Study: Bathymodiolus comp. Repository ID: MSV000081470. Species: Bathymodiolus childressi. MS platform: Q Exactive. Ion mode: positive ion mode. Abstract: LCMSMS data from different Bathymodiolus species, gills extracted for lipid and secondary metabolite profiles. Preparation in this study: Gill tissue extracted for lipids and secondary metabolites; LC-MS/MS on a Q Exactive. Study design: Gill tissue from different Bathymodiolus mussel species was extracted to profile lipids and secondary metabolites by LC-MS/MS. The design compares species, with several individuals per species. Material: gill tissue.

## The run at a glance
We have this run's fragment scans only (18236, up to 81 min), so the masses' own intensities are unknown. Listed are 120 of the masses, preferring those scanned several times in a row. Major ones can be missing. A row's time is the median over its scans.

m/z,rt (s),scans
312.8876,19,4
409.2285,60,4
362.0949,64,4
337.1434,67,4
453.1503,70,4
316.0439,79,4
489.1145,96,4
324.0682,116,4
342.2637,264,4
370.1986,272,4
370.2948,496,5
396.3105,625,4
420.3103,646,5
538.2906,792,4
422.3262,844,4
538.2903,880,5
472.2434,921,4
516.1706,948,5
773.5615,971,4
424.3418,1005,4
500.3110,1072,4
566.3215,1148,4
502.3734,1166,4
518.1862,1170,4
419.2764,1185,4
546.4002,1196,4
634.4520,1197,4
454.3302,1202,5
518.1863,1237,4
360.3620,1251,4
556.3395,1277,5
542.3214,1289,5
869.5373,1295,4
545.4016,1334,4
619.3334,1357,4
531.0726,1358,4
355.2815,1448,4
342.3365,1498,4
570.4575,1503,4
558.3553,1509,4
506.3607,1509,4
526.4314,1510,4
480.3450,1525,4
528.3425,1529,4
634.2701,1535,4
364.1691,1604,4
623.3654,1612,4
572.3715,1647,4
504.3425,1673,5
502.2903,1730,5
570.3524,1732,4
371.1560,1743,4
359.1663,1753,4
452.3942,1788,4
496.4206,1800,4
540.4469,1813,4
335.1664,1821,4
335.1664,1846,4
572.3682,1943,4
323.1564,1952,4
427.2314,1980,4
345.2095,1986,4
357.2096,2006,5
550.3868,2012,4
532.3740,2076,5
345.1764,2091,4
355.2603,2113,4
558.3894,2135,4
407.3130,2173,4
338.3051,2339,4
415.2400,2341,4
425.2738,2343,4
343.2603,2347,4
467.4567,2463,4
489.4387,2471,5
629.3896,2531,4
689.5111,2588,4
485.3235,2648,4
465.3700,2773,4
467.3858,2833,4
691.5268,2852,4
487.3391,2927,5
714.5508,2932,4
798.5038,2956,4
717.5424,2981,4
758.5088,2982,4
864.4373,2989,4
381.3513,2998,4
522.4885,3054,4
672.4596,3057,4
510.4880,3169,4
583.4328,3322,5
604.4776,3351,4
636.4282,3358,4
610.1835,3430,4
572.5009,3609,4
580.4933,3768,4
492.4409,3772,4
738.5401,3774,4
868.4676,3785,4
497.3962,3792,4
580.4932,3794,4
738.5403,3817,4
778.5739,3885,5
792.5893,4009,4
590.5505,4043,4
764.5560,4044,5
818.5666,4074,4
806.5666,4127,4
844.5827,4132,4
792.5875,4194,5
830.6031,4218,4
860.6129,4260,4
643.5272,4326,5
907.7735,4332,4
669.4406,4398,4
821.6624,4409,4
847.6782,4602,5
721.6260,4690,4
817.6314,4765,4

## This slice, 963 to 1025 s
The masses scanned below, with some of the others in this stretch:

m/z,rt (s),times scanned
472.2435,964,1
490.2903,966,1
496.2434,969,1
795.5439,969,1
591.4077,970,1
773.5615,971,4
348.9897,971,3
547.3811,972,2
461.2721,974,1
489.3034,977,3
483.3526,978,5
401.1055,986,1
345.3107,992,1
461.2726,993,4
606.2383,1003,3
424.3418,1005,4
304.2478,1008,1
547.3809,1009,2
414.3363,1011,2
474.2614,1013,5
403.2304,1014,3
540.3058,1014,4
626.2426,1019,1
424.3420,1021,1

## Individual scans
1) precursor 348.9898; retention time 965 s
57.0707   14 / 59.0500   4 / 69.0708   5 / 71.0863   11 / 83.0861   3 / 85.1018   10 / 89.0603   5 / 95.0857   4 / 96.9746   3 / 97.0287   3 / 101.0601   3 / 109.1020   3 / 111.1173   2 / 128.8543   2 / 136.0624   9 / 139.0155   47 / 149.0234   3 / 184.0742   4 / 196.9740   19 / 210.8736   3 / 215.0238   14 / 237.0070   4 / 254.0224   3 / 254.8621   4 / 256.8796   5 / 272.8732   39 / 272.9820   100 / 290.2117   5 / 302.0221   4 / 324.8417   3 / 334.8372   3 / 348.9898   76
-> Likely Tris(1-chloro-2-propyl)phosphate, CC(CCl)OP(=O)(OC(C)CCl)OC(C)CCl or a close isomer (C9H18Cl3O4P, [M+Na]+). Estimated probability 0.80.
Chance of each structure for C9H18Cl3O4P [M+Na]+:
- 47% Tris(1-chloro-2-propyl)phosphate, CC(CCl)OP(=O)(OC(C)CCl)OC(C)CCl
- 9% Tris(3-chloropropyl) phosphate, O=P(OCCCCl)(OCCCCl)OCCCCl
- 6% Tris(2-chloropropyl) phosphate, CC(Cl)COP(=O)(OCC(C)Cl)OCC(C)Cl
- 5% bis(1-chloropropan-2-yl) 2-chloropropyl phosphate, CC(Cl)COP(=O)(OC(C)CCl)OC(C)CCl
- 33% other
Peak assignments:
- 57.0707 C4H9+
- 69.0708 C5H9+
- 71.0863 C5H11+
- 85.1018 C6H13+
- 272.9820 C6H13Cl2NaO4P+ (C3H5Cl lost)
- 348.9898 C9H18Cl3NaO4P+ precursor

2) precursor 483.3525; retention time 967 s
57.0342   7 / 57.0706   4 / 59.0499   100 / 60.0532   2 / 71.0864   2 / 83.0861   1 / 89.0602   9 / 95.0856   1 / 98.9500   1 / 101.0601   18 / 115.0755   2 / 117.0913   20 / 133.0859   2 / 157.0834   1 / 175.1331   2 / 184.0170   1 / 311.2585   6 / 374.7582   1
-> [M+H]+ of C24H50O9; best candidate, uncertain: PPG (8), CC(O)COC(C)COC(C)COC(C)COC(C)COC(C)COC(C)COC(C)CO. Estimated probability 0.57.
Chance of each structure for C24H50O9 [M+H]+:
- 57% PPG (8), CC(O)COC(C)COC(C)COC(C)COC(C)COC(C)COC(C)COC(C)CO
- 43% other
Peak assignments:
- 57.0342 C3H5O+
- 59.0499 C3H7O+
- 89.0602 C4H9O2+
- 101.0601 C5H9O2+
- 117.0913 C6H13O2+

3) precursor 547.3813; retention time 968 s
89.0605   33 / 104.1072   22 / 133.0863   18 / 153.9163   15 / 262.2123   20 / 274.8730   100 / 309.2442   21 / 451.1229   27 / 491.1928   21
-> Low-mass fragments fit 133.0863 C6H13O3+, 104.1072 C5H14NO+, 89.0605 C4H9O2+.

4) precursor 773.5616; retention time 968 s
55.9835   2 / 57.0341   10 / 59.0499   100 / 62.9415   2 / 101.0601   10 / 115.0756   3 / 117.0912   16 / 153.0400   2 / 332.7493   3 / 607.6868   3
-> Likely CC(O)COC(C)COC(C)COC(C)COC(C)COC(C)COC(C)COC(C)COC(C)COC(C)COC(C)COC(C)COC(C)CO (C39H80O14, [M+H]+). Estimated probability 0.77. Class: Organooxygen compounds.
Chance of each structure for C39H80O14 [M+H]+:
- 77% CC(O)COC(C)COC(C)COC(C)COC(C)COC(C)COC(C)COC(C)COC(C)COC(C)COC(C)COC(C)COC(C)CO
- 23% other
Peak assignments:
- 57.0341 C3H5O+
- 59.0499 C3H7O+
- 101.0601 C5H9O2+
- 117.0912 C6H13O2+

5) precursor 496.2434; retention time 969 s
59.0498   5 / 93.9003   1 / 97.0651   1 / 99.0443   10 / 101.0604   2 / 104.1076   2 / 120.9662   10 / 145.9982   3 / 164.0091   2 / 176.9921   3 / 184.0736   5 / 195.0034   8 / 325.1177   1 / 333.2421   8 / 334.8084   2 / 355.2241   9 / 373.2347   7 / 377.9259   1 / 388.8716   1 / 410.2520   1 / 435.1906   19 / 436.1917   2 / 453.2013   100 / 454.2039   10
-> Ion C23H40NNaO7P+, likely [M+Na]+ of C23H40NO7P; structure open. Estimated probability 0.98.
Peak assignments:
- 59.0498 C3H7O+
- 99.0443 C5H7O2+
- 195.0034 C3H9NaO6P+
- 333.2421 C19H34NaO3+ (C4H6NO4P lost)
- 435.1906 C21H33NaO6P+ (C2H7NO lost)
- 453.2013 C21H35NaO7P+ (C2H5N lost)

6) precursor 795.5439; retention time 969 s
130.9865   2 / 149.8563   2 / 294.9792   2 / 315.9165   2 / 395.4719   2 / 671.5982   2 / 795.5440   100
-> Tentative composition C39H80NaO14+. Another ion of the same compound would help confirm this.

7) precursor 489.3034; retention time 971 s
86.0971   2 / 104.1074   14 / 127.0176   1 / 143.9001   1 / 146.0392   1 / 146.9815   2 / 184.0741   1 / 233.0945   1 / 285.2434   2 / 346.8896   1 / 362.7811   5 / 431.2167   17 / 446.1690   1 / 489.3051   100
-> Low-mass fragments fit 104.1074 C5H14NO+, 86.0971 C5H12N+.

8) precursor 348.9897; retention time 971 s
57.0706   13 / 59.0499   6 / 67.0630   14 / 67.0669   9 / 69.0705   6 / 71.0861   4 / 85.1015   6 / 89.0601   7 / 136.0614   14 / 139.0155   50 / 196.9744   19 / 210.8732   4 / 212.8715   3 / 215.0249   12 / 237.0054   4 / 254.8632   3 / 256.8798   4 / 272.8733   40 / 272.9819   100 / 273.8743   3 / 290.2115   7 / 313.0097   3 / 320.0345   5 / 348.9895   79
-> Likely Tris(1-chloro-2-propyl)phosphate, CC(CCl)OP(=O)(OC(C)CCl)OC(C)CCl or a close isomer (C9H18Cl3O4P, [M+Na]+). Estimated probability 0.81. Class: Organic phosphoric acids and derivatives.
Chance of each structure for C9H18Cl3O4P [M+Na]+:
- 47% Tris(1-chloro-2-propyl)phosphate, CC(CCl)OP(=O)(OC(C)CCl)OC(C)CCl
- 9% Tris(3-chloropropyl) phosphate, O=P(OCCCCl)(OCCCCl)OCCCCl
- 6% Tris(2-chloropropyl) phosphate, CC(Cl)COP(=O)(OCC(C)Cl)OCC(C)Cl
- 5% bis(1-chloropropan-2-yl) 2-chloropropyl phosphate, CC(Cl)COP(=O)(OC(C)CCl)OC(C)CCl
- 33% other
Peak assignments:
- 57.0706 C4H9+
- 59.0499 C3H7O+
- 69.0705 C5H9+
- 71.0861 C5H11+
- 85.1015 C6H13+
- 272.9819 C6H13Cl2NaO4P+ (C3H5Cl lost)
- 348.9895 C9H18Cl3NaO4P+ precursor

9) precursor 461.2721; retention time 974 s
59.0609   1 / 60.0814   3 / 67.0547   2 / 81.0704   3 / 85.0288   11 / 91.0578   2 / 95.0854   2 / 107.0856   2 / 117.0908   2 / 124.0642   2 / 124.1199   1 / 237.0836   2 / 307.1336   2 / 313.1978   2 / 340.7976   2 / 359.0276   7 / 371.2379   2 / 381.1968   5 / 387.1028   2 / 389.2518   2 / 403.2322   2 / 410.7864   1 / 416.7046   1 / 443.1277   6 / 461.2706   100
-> Likely siloxane background ion. A better scan would help confirm this. Estimated probability 0.93.

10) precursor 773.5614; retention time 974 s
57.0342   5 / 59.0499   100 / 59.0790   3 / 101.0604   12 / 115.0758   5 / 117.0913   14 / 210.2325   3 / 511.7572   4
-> Likely CC(O)COC(C)COC(C)COC(C)COC(C)COC(C)COC(C)COC(C)COC(C)COC(C)COC(C)COC(C)COC(C)CO (C39H80O14, [M+H]+). Estimated probability 0.77.
Chance of each structure for C39H80O14 [M+H]+:
- 77% CC(O)COC(C)COC(C)COC(C)COC(C)COC(C)COC(C)COC(C)COC(C)COC(C)COC(C)COC(C)COC(C)CO
- 23% other
Peak assignments:
- 57.0342 C3H5O+
- 59.0499 C3H7O+
- 101.0604 C5H9O2+
- 115.0758 C6H11O2+
- 117.0913 C6H13O2+

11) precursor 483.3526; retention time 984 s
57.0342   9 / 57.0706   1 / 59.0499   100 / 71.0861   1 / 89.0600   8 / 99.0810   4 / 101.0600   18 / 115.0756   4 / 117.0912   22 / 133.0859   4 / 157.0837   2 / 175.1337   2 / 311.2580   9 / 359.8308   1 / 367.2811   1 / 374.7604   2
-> [M+H]+ of C24H50O9; best candidate, uncertain: PPG (8), CC(O)COC(C)COC(C)COC(C)COC(C)COC(C)COC(C)COC(C)CO. Estimated probability 0.57.
Chance of each structure for C24H50O9 [M+H]+:
- 57% PPG (8), CC(O)COC(C)COC(C)COC(C)COC(C)COC(C)COC(C)COC(C)CO
- 43% other
Peak assignments:
- 57.0342 C3H5O+
- 59.0499 C3H7O+
- 89.0600 C4H9O2+
- 99.0810 C6H11O+
- 101.0600 C5H9O2+
- 115.0756 C6H11O2+
- 117.0912 C6H13O2+

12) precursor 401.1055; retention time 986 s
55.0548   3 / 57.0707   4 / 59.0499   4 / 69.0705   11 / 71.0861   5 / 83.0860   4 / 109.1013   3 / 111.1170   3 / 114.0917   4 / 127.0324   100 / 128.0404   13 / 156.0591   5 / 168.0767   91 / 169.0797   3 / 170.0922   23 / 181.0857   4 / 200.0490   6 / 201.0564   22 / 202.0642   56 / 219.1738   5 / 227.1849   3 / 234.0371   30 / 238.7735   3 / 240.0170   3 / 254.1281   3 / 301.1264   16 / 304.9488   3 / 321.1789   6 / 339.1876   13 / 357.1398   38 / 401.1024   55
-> Tentative composition C14H21N6O4S2+. Estimated probability 0.54.
Chance of each structure for C14H20N6O4S2 [M+H]+:
- 45% ovothiol A disulfide, Cn1cnc(SSc2ncn(C)c2CC(N)C(=O)O)c1CC(N)C(=O)O
- 55% other
Peak assignments:
- 57.0707 C4H9+
- 69.0705 C5H9+
- 71.0861 C5H11+
- 114.0917 C6H12NO+
- 127.0324 C5H7N2S+
- 156.0591 C6H10N3S+
- 168.0767 C7H10N3O2+
- 170.0922 C7H12N3O2+
- 200.0490 C7H10N3O2S+
- 202.0642 C7H12N3O2S+ (C7H9N3O2S lost)
- 234.0371 C7H12N3O2S2+ (C7H9N3O2 lost)
- 301.1264 C11H21N6S2+ (C3O4 lost)
- 401.1024 C14H21N6O4S2+ precursor

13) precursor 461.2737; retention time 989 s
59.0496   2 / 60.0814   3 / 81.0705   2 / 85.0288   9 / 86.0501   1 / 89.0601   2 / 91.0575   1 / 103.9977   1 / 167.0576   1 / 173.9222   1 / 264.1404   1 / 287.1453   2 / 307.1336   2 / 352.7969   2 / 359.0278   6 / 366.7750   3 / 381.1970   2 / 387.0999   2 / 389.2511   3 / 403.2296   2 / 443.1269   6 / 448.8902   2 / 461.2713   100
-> Likely siloxane background ion. A better scan would help confirm this. Estimated probability 0.92.

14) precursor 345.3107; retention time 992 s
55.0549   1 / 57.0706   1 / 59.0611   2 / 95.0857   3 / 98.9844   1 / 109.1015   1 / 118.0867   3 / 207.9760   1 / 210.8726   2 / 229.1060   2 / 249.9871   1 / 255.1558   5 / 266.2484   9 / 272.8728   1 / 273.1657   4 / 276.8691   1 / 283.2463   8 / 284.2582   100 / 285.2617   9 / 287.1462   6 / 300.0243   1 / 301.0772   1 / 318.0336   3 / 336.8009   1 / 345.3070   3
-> Tentative composition C19H41N2O3+. A better scan would help confirm this.

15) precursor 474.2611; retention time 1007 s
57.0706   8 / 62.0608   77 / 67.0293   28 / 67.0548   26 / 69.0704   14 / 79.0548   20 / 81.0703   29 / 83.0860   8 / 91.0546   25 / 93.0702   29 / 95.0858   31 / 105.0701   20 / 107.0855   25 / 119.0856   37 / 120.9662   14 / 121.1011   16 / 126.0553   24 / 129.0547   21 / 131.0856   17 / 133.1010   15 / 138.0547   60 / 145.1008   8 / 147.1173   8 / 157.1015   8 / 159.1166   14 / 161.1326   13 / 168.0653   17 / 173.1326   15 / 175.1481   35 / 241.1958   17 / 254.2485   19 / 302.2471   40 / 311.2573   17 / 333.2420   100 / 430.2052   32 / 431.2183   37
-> Ion formula C23H41NO7P+; adduct and structure open. Estimated probability 0.95.
Peak assignments:
- 57.0706 C4H9+
- 62.0608 C2H8NO+
- 67.0548 C5H7+
- 69.0704 C5H9+
- 79.0548 C6H7+
- 81.0703 C6H9+
- 83.0860 C6H11+
- 91.0546 C7H7+
- 93.0702 C7H9+
- 95.0858 C7H11+
- 105.0701 C8H9+
- 107.0855 C8H11+
- 119.0856 C9H11+
- 121.1011 C9H13+
- 126.0553 C6H8NO2+
- 129.0547 C6H9O3+
- 131.0856 C10H11+
- 133.1010 C10H13+
- 138.0547 C7H8NO2+
- 145.1008 C11H13+
- 147.1173 C11H15+
- 157.1015 C12H13+
- 159.1166 C12H15+
- 161.1326 C12H17+
- 168.0653 C8H10NO3+
- 173.1326 C13H17+
- 175.1481 C13H19+
- 241.1958 C18H25+
- 254.2485 C16H32NO+

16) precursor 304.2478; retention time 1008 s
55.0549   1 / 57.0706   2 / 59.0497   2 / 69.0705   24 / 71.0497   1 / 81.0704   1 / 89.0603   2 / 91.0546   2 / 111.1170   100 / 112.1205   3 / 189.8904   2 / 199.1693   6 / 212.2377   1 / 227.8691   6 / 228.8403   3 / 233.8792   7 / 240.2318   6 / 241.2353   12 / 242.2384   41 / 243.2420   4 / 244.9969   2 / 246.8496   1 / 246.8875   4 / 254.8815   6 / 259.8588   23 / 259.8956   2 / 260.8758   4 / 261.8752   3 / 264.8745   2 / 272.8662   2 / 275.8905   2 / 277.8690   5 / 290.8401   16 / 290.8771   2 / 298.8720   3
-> [M+NH4]+ of C16H30O4; best candidate, uncertain: 2,2,4-Trimethyl-1,3-pentadienol diisobutyrate, CC(C)C(=O)OCC(C)(C)C(OC(=O)C(C)C)C(C)C. Estimated probability 0.69.
Chance of each structure for C16H30O4 [M+NH4]+:
- 69% 2,2,4-Trimethyl-1,3-pentadienol diisobutyrate, CC(C)C(=O)OCC(C)(C)C(OC(=O)C(C)C)C(C)C
- 5% (3-butanoyloxy-2,2,4-trimethylpentyl) butanoate, CCCC(=O)OCC(C)(C)C(OC(=O)CCC)C(C)C
- 26% other
Peak assignments:
- 69.0705 C5H9+
- 111.1170 C8H15+ (C8H19NO4 lost)
- 199.1693 C12H23O2+ (C4H11NO2 lost)

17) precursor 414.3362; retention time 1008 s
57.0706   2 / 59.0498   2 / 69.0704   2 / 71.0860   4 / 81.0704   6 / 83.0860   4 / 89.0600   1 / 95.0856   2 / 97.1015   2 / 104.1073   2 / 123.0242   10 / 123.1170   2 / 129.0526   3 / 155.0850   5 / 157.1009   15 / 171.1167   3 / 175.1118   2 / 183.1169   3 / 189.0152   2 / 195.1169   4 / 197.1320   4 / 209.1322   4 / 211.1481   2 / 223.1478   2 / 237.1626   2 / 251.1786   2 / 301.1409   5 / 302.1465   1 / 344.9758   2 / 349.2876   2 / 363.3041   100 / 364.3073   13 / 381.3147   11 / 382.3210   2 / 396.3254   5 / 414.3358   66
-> Tentative composition C27H44NO2+.

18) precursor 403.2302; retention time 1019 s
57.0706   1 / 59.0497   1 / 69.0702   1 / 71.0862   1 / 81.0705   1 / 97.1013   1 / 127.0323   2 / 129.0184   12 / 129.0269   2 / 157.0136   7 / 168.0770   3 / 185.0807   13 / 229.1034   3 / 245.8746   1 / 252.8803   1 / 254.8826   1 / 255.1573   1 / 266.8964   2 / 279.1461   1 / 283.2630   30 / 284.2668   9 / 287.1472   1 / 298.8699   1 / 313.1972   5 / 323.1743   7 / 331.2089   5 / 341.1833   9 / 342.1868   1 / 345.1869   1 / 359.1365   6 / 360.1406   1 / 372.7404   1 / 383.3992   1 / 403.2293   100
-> Low-mass fragments fit 168.0770 C7H10N3O2+, 157.0136 C6H5O5+.

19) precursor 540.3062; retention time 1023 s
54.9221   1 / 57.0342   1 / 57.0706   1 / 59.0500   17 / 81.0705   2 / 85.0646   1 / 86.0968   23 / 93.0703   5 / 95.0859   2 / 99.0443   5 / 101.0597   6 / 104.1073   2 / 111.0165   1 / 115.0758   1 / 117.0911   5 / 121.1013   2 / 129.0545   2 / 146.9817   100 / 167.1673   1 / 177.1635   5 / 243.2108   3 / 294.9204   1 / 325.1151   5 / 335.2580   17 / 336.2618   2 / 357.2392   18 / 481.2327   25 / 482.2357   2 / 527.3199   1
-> A weak lead: LPC 18:3, C26H48NO7P, [M+Na]+. Estimated probability 0.68.
Peak assignments:
- 59.0500 C3H7O+
- 86.0968 C5H12N+
- 93.0703 C7H9+
- 99.0443 C5H7O2+
- 101.0597 C5H9O2+
- 117.0911 C6H13O2+
- 146.9817 C2H5NaO4P+
- 177.1635 C13H21+
- 335.2580 C21H35O3+
- 481.2327 C23H39NaO7P+ (C3H9N lost)

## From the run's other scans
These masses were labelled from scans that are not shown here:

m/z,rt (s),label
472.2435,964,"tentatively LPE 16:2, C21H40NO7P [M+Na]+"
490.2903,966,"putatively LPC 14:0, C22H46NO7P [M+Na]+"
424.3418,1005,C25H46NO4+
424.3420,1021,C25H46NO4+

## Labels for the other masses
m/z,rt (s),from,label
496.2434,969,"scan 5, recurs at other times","probably C23H40NO7P [M+Na]+ (perhaps background, or a peak's tail)"
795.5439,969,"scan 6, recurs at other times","tentatively C39H80NaO14+ (perhaps background, or a peak's tail)"
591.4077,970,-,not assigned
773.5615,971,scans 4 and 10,"likely CC(O)COC(C)COC(C)COC(C)COC(C)COC(C)COC(C)COC(C)COC(C)COC(C)COC(C)COC(C)COC(C)CO, C39H80O14 [M+H]+, usually a lab contaminant"
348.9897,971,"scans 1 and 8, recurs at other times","likely Tris(1-chloro-2-propyl)phosphate or an isomer, C9H18Cl3O4P [M+Na]+, usually a lab contaminant (perhaps background, or a peak's tail)"
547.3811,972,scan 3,not assigned
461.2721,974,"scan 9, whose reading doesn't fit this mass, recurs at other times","not assigned (perhaps background, or a peak's tail)"
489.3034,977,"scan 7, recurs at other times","not assigned (perhaps background, or a peak's tail)"
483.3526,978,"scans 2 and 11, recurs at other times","tentatively PPG (8), C24H50O9 [M+H]+, usually a lab contaminant (perhaps background, or a peak's tail)"
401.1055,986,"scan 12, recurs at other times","tentatively C14H21N6O4S2+ (perhaps background, or a peak's tail)"
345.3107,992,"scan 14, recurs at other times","tentatively C19H41N2O3+ (perhaps background, or a peak's tail)"
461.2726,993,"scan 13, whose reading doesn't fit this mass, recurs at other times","not assigned (perhaps background, or a peak's tail)"
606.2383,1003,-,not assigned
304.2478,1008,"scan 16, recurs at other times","tentatively 2,2,4-Trimethyl-1,3-pentadienol diisobutyrate, C16H30O4 [M+NH4]+, usually a lab contaminant (perhaps background, or a peak's tail)"
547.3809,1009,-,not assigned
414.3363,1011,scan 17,tentatively C27H44NO2+
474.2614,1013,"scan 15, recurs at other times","C23H41NO7P+ (perhaps background, or a peak's tail)"
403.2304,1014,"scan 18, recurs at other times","not assigned (perhaps background, or a peak's tail)"
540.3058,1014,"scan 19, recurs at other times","tentatively LPC 18:3, C26H48NO7P [M+Na]+ (perhaps background, or a peak's tail)"
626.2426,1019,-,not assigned